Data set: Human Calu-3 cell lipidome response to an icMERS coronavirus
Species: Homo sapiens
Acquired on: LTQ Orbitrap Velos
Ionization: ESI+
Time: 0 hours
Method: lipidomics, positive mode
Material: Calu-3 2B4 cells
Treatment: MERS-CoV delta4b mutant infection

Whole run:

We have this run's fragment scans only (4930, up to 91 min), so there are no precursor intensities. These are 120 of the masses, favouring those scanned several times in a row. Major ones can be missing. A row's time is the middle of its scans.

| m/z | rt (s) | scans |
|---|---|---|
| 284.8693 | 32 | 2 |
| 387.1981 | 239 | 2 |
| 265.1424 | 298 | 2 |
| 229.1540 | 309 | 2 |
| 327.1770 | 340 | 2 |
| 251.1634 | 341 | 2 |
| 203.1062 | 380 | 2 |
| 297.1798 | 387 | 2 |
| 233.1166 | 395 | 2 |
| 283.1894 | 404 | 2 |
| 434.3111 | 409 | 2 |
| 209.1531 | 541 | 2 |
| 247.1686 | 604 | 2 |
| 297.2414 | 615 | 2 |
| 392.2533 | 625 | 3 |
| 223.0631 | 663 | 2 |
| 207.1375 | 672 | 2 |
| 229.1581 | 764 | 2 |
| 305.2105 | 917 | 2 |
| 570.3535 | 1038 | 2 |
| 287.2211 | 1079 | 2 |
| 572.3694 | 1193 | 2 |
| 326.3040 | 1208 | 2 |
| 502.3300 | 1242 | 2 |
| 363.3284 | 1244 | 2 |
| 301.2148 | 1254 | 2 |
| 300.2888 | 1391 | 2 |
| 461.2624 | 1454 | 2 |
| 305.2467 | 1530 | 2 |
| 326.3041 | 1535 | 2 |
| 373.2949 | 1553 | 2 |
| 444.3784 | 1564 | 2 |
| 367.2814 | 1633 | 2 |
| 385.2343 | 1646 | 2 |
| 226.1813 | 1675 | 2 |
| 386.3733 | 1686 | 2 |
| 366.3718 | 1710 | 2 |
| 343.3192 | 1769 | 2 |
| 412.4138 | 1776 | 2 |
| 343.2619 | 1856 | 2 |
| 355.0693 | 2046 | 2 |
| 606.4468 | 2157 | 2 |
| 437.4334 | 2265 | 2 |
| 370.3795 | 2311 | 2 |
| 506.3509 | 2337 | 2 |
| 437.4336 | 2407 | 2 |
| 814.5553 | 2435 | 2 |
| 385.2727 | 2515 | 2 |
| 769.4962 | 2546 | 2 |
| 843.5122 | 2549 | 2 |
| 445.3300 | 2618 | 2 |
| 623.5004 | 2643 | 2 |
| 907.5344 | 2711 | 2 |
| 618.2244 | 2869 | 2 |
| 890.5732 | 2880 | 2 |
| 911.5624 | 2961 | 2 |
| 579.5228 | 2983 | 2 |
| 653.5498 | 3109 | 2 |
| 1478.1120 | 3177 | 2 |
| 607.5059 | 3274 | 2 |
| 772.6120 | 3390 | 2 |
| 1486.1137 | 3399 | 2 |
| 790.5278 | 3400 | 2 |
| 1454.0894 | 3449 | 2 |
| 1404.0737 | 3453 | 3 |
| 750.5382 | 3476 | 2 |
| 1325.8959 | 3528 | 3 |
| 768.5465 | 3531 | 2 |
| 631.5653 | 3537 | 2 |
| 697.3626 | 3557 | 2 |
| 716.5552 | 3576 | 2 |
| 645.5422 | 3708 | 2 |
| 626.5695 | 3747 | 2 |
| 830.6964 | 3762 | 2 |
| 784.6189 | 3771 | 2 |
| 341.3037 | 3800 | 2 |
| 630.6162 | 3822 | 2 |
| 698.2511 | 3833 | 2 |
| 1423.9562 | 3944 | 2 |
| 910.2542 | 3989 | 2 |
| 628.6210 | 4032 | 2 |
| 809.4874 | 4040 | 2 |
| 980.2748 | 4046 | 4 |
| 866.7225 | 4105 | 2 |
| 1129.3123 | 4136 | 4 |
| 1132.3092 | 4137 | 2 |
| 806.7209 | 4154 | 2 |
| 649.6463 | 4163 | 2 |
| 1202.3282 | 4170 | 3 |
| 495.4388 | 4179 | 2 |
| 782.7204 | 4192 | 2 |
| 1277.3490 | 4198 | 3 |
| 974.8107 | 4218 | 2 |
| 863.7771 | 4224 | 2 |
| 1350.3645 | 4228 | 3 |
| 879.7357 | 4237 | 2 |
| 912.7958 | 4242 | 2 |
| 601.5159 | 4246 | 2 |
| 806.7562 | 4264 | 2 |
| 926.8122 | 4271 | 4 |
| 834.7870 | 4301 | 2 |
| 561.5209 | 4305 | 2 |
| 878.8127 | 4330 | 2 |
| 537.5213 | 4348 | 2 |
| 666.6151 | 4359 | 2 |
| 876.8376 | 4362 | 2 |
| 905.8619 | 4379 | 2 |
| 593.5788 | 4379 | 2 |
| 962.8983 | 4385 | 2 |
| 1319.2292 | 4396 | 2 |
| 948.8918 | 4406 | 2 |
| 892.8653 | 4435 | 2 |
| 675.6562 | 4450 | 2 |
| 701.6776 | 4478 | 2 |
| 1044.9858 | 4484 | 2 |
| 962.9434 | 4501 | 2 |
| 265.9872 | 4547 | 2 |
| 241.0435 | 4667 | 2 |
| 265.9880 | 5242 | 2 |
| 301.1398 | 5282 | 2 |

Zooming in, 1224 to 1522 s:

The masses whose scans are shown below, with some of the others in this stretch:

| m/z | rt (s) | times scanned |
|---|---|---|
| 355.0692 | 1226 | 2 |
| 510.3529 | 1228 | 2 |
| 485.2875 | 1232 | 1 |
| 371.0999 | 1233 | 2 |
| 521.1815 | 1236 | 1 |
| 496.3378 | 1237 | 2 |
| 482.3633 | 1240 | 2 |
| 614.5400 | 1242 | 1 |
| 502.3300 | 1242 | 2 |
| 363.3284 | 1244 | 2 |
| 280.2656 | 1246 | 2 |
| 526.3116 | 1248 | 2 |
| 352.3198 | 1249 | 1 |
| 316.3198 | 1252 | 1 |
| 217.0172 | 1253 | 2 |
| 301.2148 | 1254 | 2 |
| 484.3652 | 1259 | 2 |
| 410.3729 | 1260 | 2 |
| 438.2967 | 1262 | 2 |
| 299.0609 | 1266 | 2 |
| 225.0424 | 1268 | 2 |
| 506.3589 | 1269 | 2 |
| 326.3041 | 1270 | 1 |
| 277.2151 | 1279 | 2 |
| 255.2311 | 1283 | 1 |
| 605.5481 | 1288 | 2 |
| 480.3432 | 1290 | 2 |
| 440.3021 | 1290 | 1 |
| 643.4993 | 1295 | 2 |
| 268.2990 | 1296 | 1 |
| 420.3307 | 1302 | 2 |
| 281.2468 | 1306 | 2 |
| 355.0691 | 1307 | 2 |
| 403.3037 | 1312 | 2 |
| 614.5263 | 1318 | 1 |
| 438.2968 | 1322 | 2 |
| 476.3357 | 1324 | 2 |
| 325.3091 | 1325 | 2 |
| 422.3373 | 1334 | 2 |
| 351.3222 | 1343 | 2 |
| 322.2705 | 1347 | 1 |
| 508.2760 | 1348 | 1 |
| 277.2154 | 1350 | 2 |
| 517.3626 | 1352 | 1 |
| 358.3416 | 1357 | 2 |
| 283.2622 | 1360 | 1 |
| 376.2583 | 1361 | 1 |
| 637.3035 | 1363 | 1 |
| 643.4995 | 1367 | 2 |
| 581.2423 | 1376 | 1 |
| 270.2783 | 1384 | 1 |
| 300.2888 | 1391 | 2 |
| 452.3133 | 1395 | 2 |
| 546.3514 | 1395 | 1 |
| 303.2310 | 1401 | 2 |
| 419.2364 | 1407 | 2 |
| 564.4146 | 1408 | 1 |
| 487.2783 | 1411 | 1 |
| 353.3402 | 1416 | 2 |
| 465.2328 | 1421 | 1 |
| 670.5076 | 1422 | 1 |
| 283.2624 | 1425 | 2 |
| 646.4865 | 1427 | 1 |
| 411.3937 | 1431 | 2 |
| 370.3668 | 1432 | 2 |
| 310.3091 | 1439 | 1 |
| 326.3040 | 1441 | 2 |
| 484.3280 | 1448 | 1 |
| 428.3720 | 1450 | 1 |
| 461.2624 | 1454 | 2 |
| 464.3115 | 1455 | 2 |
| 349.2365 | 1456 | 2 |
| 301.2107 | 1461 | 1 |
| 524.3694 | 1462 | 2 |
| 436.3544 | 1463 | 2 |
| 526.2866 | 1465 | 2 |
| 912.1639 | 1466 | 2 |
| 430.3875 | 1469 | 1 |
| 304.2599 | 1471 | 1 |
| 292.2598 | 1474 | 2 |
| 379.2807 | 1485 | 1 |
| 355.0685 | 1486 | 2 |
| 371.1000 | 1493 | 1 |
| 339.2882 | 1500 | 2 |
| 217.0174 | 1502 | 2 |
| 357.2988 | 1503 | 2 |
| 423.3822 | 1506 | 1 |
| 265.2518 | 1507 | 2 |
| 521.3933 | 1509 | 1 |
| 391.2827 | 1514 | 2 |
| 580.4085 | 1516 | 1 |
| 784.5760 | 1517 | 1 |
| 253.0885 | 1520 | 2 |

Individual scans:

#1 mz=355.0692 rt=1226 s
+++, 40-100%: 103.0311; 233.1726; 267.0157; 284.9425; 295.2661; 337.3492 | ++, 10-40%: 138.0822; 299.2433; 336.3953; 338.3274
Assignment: Likely siloxane background ion. A better scan would help confirm this.

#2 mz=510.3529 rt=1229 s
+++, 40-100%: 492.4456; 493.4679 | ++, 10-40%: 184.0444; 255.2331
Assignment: Tentative composition C25H53NO7P+. Much of the strong signal is not assigned to this ion.

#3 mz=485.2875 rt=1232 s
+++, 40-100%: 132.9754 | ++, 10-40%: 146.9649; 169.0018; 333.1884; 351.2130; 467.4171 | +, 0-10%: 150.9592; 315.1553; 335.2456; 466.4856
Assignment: Tentative composition C29H41O6+. A better scan would help confirm this.

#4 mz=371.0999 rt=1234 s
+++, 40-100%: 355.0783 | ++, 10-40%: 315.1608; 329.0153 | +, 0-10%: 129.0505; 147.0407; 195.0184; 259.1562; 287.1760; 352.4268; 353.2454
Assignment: Likely siloxane background ion. A better scan would help confirm this.

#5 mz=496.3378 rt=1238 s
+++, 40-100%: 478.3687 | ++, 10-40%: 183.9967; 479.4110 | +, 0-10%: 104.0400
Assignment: Composition C24H51NO7P+; not identified further. A better scan would help confirm this. Much of the strong signal is not assigned to this ion.

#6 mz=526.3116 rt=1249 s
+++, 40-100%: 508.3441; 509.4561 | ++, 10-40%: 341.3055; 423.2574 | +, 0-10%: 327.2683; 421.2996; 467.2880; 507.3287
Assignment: Tentative composition C24H49NO9P+. Much of the strong signal is not assigned to this ion.

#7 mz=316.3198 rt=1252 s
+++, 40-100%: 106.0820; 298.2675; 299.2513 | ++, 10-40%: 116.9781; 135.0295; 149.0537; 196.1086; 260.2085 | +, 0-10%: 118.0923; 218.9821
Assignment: Tentative composition C19H42NO2+. Much of the strong signal is not assigned to this ion.

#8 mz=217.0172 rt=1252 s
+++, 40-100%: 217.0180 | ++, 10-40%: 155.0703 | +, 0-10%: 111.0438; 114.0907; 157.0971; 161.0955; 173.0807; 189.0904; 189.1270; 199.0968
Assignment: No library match. No formula scored well. By mass alone: 111.0438 C6H7O2+.

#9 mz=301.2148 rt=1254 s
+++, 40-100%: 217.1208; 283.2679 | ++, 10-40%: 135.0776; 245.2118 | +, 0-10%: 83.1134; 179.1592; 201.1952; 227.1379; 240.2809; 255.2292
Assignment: Composition C20H29O2+; not identified further. A better scan would help confirm this.

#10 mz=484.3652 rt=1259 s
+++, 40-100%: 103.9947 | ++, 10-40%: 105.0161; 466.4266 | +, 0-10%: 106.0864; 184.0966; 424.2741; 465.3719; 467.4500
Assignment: Tentative composition C24H53NO6P+. The selected precursor is its M+2 isotope peak.

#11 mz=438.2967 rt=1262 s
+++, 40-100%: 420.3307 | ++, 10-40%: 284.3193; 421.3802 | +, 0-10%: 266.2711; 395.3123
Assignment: Composition C21H45NO6P+; not identified further. A better scan would help confirm this. Much of the strong signal is not assigned to this ion.

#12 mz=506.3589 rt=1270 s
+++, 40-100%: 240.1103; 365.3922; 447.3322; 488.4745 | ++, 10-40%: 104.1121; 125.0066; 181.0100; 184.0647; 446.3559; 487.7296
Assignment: Composition C26H53NO6P+; not identified further. A better scan would help confirm this.

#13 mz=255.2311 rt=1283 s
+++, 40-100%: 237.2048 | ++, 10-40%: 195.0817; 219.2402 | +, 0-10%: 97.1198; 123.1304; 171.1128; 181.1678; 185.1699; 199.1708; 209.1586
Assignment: Composition C16H31O2+; not identified further. A better scan would help confirm this. Much of the strong signal is not assigned to this ion.

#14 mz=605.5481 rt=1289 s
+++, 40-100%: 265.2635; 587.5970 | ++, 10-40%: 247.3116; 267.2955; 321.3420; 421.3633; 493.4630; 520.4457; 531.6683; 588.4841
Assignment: Composition C39H73O4+; not identified further. A better scan would help confirm this. Much of the strong signal is not assigned to this ion.

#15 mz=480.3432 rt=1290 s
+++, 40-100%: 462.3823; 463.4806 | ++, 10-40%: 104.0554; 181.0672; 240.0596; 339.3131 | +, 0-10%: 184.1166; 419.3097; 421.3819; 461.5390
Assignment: Composition C24H51NO6P+; not identified further. A better scan would help confirm this. Much of the strong signal is not assigned to this ion.

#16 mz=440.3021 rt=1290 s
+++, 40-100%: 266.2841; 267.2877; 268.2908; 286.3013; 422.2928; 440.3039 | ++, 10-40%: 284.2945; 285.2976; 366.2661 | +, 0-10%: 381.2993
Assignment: Tentative composition C21H45NO6P+. The selected precursor is its M+2 isotope peak.

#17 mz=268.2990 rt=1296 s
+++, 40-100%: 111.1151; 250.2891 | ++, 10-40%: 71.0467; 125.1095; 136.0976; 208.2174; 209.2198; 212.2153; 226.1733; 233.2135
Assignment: Tentative composition C18H38N+. Much of the strong signal is not assigned to this ion.

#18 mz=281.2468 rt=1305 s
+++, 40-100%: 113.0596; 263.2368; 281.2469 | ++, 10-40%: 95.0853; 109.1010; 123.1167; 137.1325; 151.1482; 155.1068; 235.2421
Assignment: Composition C18H33O2+; not identified further.
Assigned peaks:
  281.2469 = C18H33O2+ precursor
  263.2368 = C18H31O+
  235.2421 = C17H31+
  155.1068 = C9H15O2+
  151.1482 = C11H19+
  137.1325 = C10H17+
  123.1167 = C9H15+
  113.0596 = C6H9O2+
  109.1010 = C8H13+
  95.0853 = C7H11+

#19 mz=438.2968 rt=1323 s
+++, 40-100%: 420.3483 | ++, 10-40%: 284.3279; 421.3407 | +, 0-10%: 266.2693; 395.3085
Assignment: Composition C21H45NO6P+; not identified further. A better scan would help confirm this. Much of the strong signal is not assigned to this ion.

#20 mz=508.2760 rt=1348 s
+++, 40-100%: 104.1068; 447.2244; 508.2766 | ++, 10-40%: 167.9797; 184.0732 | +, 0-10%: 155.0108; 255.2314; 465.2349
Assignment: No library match. Tentative formulas, best first: C27H39N3NaO5+ 0.12. By mass alone: 104.1068 C5H14NO+. Possible markers: 104.1068 (choline).

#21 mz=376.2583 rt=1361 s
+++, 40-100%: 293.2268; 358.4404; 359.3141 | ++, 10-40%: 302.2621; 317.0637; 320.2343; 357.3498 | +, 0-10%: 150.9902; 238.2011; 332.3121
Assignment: Tentative composition C21H34N3O3+. A better scan would help confirm this. Much of the strong signal is not assigned to this ion.

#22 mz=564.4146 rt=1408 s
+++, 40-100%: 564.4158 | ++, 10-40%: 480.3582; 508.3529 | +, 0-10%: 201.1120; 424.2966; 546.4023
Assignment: Tentative composition C35H54N3O3+.
Assigned peaks:
  564.4158 = C35H54N3O3+ precursor
  508.3529 = C31H46N3O3+
  480.3582 = C30H46N3O2+
  424.2966 = C26H38N3O2+

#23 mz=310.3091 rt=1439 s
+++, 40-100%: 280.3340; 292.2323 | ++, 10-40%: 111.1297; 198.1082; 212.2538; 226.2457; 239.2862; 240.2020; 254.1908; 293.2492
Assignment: Tentative composition C20H40NO+. Much of the strong signal is not assigned to this ion.

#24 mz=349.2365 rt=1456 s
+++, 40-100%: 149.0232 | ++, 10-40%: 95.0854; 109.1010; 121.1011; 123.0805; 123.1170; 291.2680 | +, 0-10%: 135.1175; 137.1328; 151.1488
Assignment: C21H33O4+; most likely C21H32O4 as [M+H]+. No structure assigned.
Assigned peaks:
  151.1488 = C11H19+
  149.0232 = C8H5O3+
  137.1328 = C10H17+
  135.1175 = C10H15+
  123.1170 = C9H15+
  123.0805 = C8H11O+
  121.1011 = C9H13+
  109.1010 = C8H13+
  95.0854 = C7H11+

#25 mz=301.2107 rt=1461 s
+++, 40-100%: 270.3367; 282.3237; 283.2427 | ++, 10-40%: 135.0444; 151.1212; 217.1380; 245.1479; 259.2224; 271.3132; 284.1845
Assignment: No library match. No formula scored well. Losses from the precursor: NH3 to 284.1845, C4H8 to 245.1479.

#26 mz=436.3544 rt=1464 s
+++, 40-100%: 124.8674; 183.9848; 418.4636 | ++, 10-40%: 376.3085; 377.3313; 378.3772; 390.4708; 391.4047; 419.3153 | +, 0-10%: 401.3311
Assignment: Composition C23H51NO4P+; not identified further. A better scan would help confirm this.

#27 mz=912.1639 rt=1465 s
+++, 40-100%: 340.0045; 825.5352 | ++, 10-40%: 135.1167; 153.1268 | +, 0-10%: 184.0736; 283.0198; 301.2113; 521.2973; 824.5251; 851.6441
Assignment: Tentatively 3-Hydroxy-3-methylglutaryl-CoA, CC(O)(CC(=O)O)CC(=O)SCCNC(=O)CCNC(=O)C(O)C(C)(C)COP(=O)(O)OP(=O)(O)OCC1OC(n2cnc3c(N)ncnc32)C(O)C1OP(=O)(O)O or a related isomer (C27H44N7O20P3S, [M+H]+). A better scan would help confirm this.
Assigned peaks:
  135.1167 = C10H15+
Chance of each structure for C27H44N7O20P3S [M+H]+:
  3-Hydroxy-3-methylglutaryl-CoA, CC(O)(CC(=O)O)CC(=O)SCCNC(=O)CCNC(=O)C(O)C(C)(C)COP(=O)(O)OP(=O)(O)OCC1OC(n2cnc3c(N)ncnc32)C(O)C1OP(=O)(O)O 35%
  3-Hydroxyadipyl-CoA, CC(C)(COP(=O)(O)OP(=O)(O)OCC1OC(n2cnc3c(N)ncnc32)C(O)C1OP(=O)(O)O)C(O)C(=O)NCCC(=O)NCCSC(=O)CC(O)CCC(=O)O 6%
  2-hydroxyadipoyl-CoA, CC(C)(COP(=O)(O)OP(=O)(O)OCC1OC(n2cnc3c(N)ncnc32)C(O)C1OP(=O)(O)O)C(O)C(=O)NCCC(=O)NCCSC(=O)C(O)CCCC(=O)O 3%
  none of these 56%

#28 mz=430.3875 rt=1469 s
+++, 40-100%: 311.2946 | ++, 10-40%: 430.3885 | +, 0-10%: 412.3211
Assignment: Composition C25H52NO4+; not identified further.
Assigned peaks:
  430.3885 = C25H52NO4+ precursor
  311.2946 = C20H39O2+
Chance of each structure for C25H52NO4 [M]+:
  bis(2-hydroxyethyl)-methyl-(2-octadecanoyloxyethyl)azanium, CCCCCCCCCCCCCCCCCC(=O)OCC[N+](C)(CCO)CCO 19%
  none of these 81%

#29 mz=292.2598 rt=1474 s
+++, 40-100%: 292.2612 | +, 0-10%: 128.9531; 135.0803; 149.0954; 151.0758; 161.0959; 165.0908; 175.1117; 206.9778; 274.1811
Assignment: Tentative composition C17H35NNaO+. This ion alone may not settle the call.

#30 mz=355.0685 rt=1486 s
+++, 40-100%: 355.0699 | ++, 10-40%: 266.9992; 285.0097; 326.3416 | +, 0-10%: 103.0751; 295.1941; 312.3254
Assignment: Likely siloxane background ion.

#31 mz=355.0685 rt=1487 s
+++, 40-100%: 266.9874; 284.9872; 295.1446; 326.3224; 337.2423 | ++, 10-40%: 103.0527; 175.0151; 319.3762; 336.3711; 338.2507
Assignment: Likely siloxane background ion. A better scan would help confirm this.

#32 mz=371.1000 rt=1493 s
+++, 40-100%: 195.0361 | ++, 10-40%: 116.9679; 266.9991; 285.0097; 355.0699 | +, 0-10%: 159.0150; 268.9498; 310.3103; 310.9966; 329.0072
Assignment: Likely siloxane background ion.

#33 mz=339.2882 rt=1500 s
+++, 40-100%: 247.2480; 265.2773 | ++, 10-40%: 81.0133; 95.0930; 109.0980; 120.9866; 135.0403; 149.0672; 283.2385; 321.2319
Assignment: Composition C21H39O3+; not identified further. A better scan would help confirm this. Much of the strong signal is not assigned to this ion.

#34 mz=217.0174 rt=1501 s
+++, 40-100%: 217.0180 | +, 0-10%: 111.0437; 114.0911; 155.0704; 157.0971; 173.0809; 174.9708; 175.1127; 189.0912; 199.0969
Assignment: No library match. No formula scored well. Losses from the precursor: C3H6 to 174.9708.

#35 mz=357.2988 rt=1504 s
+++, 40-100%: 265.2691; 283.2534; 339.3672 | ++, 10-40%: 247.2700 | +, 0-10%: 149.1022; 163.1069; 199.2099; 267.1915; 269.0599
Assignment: Tentative composition C21H41O4+. This ion alone may not settle the call. Much of the strong signal is not assigned to this ion.

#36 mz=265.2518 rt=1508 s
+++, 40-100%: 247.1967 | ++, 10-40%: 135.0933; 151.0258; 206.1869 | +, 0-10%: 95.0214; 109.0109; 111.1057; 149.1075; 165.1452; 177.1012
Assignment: Composition C18H33O+; not identified further. A better scan would help confirm this. Much of the strong signal is not assigned to this ion.

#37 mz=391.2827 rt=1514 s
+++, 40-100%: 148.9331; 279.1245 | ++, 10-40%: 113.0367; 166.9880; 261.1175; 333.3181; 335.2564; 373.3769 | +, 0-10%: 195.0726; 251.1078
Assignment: Tentative composition C24H39O4+. Much of the strong signal is not assigned to this ion.

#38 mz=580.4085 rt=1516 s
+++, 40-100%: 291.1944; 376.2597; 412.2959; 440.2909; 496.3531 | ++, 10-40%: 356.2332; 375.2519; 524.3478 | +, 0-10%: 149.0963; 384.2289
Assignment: Tentative composition C35H54N3O4+.
Assigned peaks:
  524.3478 = C31H46N3O4+
  496.3531 = C30H46N3O3+
  440.2909 = C26H38N3O3+
  412.2959 = C25H38N3O2+
  384.2289 = C22H30N3O3+
  376.2597 = C21H34N3O3+
  375.2519 = C23H35O4+
  356.2332 = C21H30N3O2+
  291.1944 = C18H27O3+
  149.0963 = C10H13O+

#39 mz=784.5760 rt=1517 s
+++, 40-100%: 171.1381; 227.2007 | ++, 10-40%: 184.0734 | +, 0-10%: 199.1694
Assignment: Likely CCCCCCCCCCCC(=O)OCCOCCOCCOCCOCCOCCOCCOCCOCCOCCOC(=O)CCCCCCC or a close isomer (C40H78O13, [M+NH4]+). Likely class: Glycerolipids.
Assigned peaks:
  227.2007 = C14H27O2+
  199.1694 = C12H23O2+
  171.1381 = C10H19O2+

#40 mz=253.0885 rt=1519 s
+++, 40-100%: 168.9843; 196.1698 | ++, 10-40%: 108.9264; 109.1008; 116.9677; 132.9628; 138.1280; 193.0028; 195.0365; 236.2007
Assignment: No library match. No formula scored well. By mass alone: 109.1008 C8H13+.

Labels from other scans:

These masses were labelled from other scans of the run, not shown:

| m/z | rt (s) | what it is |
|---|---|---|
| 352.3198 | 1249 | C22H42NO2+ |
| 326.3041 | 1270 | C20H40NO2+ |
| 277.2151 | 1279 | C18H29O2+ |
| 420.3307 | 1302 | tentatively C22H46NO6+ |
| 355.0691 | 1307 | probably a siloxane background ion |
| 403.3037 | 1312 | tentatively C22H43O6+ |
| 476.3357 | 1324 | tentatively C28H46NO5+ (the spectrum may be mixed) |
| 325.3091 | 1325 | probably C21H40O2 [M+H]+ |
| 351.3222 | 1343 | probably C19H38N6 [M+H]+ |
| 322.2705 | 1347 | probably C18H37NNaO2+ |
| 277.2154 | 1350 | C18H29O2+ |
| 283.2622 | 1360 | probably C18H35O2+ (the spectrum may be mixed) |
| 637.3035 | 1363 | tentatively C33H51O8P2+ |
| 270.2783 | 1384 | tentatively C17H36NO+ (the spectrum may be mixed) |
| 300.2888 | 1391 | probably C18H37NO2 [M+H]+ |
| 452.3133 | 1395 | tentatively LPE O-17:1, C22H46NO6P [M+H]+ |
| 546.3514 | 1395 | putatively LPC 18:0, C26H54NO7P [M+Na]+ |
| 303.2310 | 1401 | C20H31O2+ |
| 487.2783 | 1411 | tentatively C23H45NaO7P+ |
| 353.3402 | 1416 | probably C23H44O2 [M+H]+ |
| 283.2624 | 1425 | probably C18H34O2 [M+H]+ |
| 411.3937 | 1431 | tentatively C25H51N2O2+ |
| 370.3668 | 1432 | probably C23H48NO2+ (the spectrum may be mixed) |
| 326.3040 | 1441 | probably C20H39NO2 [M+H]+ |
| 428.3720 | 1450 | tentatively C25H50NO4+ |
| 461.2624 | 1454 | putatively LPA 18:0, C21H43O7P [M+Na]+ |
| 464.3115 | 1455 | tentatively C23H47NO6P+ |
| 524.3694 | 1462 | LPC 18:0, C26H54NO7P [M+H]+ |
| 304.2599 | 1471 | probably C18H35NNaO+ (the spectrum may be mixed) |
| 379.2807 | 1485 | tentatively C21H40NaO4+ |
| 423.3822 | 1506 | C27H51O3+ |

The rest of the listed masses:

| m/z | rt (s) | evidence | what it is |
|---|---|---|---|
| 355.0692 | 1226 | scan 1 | probably a siloxane background ion |
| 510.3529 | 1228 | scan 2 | tentatively C25H53NO7P+ (the spectrum may be mixed) |
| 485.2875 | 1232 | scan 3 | tentatively C29H41O6+ |
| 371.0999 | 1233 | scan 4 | probably a siloxane background ion |
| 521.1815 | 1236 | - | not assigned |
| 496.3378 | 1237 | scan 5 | probably C24H51NO7P+ (the spectrum may be mixed) |
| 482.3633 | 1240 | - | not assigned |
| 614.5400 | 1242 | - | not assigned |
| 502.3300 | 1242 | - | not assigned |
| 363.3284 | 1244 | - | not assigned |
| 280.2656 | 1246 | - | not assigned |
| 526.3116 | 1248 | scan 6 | tentatively C24H49NO9P+ (the spectrum may be mixed) |
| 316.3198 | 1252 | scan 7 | tentatively C19H42NO2+ (the spectrum may be mixed) |
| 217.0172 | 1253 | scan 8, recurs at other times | not assigned (perhaps background, or a peak's tail) |
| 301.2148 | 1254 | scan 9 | probably C20H29O2+ |
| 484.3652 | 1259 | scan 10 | perhaps an isotope peak of C24H53NO6P+ |
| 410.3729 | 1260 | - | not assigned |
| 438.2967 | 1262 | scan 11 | probably C21H45NO6P+ (the spectrum may be mixed) |
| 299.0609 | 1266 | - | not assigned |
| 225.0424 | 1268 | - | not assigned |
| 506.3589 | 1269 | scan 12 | probably C26H53NO6P+ |
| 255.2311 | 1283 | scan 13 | probably C16H31O2+ (the spectrum may be mixed) |
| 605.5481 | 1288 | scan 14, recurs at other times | probably C39H73O4+ (the spectrum may be mixed) (perhaps background, or a peak's tail) |
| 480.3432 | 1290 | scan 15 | probably C24H51NO6P+ (the spectrum may be mixed) |
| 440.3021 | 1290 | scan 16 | perhaps an isotope peak of C21H45NO6P+ |
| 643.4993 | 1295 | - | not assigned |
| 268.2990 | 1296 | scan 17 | tentatively C18H38N+ (the spectrum may be mixed) |
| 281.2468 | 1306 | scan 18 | C18H33O2+ |
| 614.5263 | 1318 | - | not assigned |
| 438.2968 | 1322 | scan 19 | probably C21H45NO6P+ (the spectrum may be mixed) |
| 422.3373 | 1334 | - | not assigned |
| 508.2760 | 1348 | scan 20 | not assigned |
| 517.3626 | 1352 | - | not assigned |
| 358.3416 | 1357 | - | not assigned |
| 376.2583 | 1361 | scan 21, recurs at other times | tentatively C21H34N3O3+ (the spectrum may be mixed) (perhaps background, or a peak's tail) |
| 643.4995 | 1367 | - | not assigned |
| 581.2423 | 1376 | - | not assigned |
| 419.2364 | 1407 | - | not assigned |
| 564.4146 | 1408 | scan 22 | tentatively C35H54N3O3+ |
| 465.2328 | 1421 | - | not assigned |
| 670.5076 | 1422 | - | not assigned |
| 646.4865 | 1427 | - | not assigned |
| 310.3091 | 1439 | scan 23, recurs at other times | tentatively C20H40NO+ (the spectrum may be mixed) (perhaps background, or a peak's tail) |
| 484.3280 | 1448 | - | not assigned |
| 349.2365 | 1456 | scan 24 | probably C21H32O4 [M+H]+ |
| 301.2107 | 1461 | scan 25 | not assigned |
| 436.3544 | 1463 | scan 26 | probably C23H51NO4P+ |
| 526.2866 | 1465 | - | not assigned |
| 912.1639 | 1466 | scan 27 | tentatively 3-Hydroxy-3-methylglutaryl-CoA or an isomer, C27H44N7O20P3S [M+H]+ |
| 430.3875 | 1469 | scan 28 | C25H52NO4+ |
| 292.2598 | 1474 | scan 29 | tentatively C17H35NNaO+ |
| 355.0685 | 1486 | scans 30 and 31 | probably a siloxane background ion |
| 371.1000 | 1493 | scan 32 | probably a siloxane background ion |
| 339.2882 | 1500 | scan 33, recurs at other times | probably C21H39O3+ (the spectrum may be mixed) (perhaps background, or a peak's tail) |
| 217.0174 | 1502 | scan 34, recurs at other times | not assigned (perhaps background, or a peak's tail) |
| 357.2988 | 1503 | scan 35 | tentatively C21H41O4+ (the spectrum may be mixed) |
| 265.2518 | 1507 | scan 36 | probably C18H33O+ (the spectrum may be mixed) |
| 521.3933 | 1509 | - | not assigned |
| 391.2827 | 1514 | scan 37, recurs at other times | tentatively C24H39O4+ (the spectrum may be mixed) (perhaps background, or a peak's tail) |
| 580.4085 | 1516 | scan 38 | tentatively C35H54N3O4+ |
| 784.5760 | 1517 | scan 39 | likely CCCCCCCCCCCC(=O)OCCOCCOCCOCCOCCOCCOCCOCCOCCOCCOC(=O)CCCCCCC or an isomer, C40H78O13 [M+NH4]+, usually a lab contaminant |
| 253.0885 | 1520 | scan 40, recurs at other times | not assigned (perhaps background, or a peak's tail) |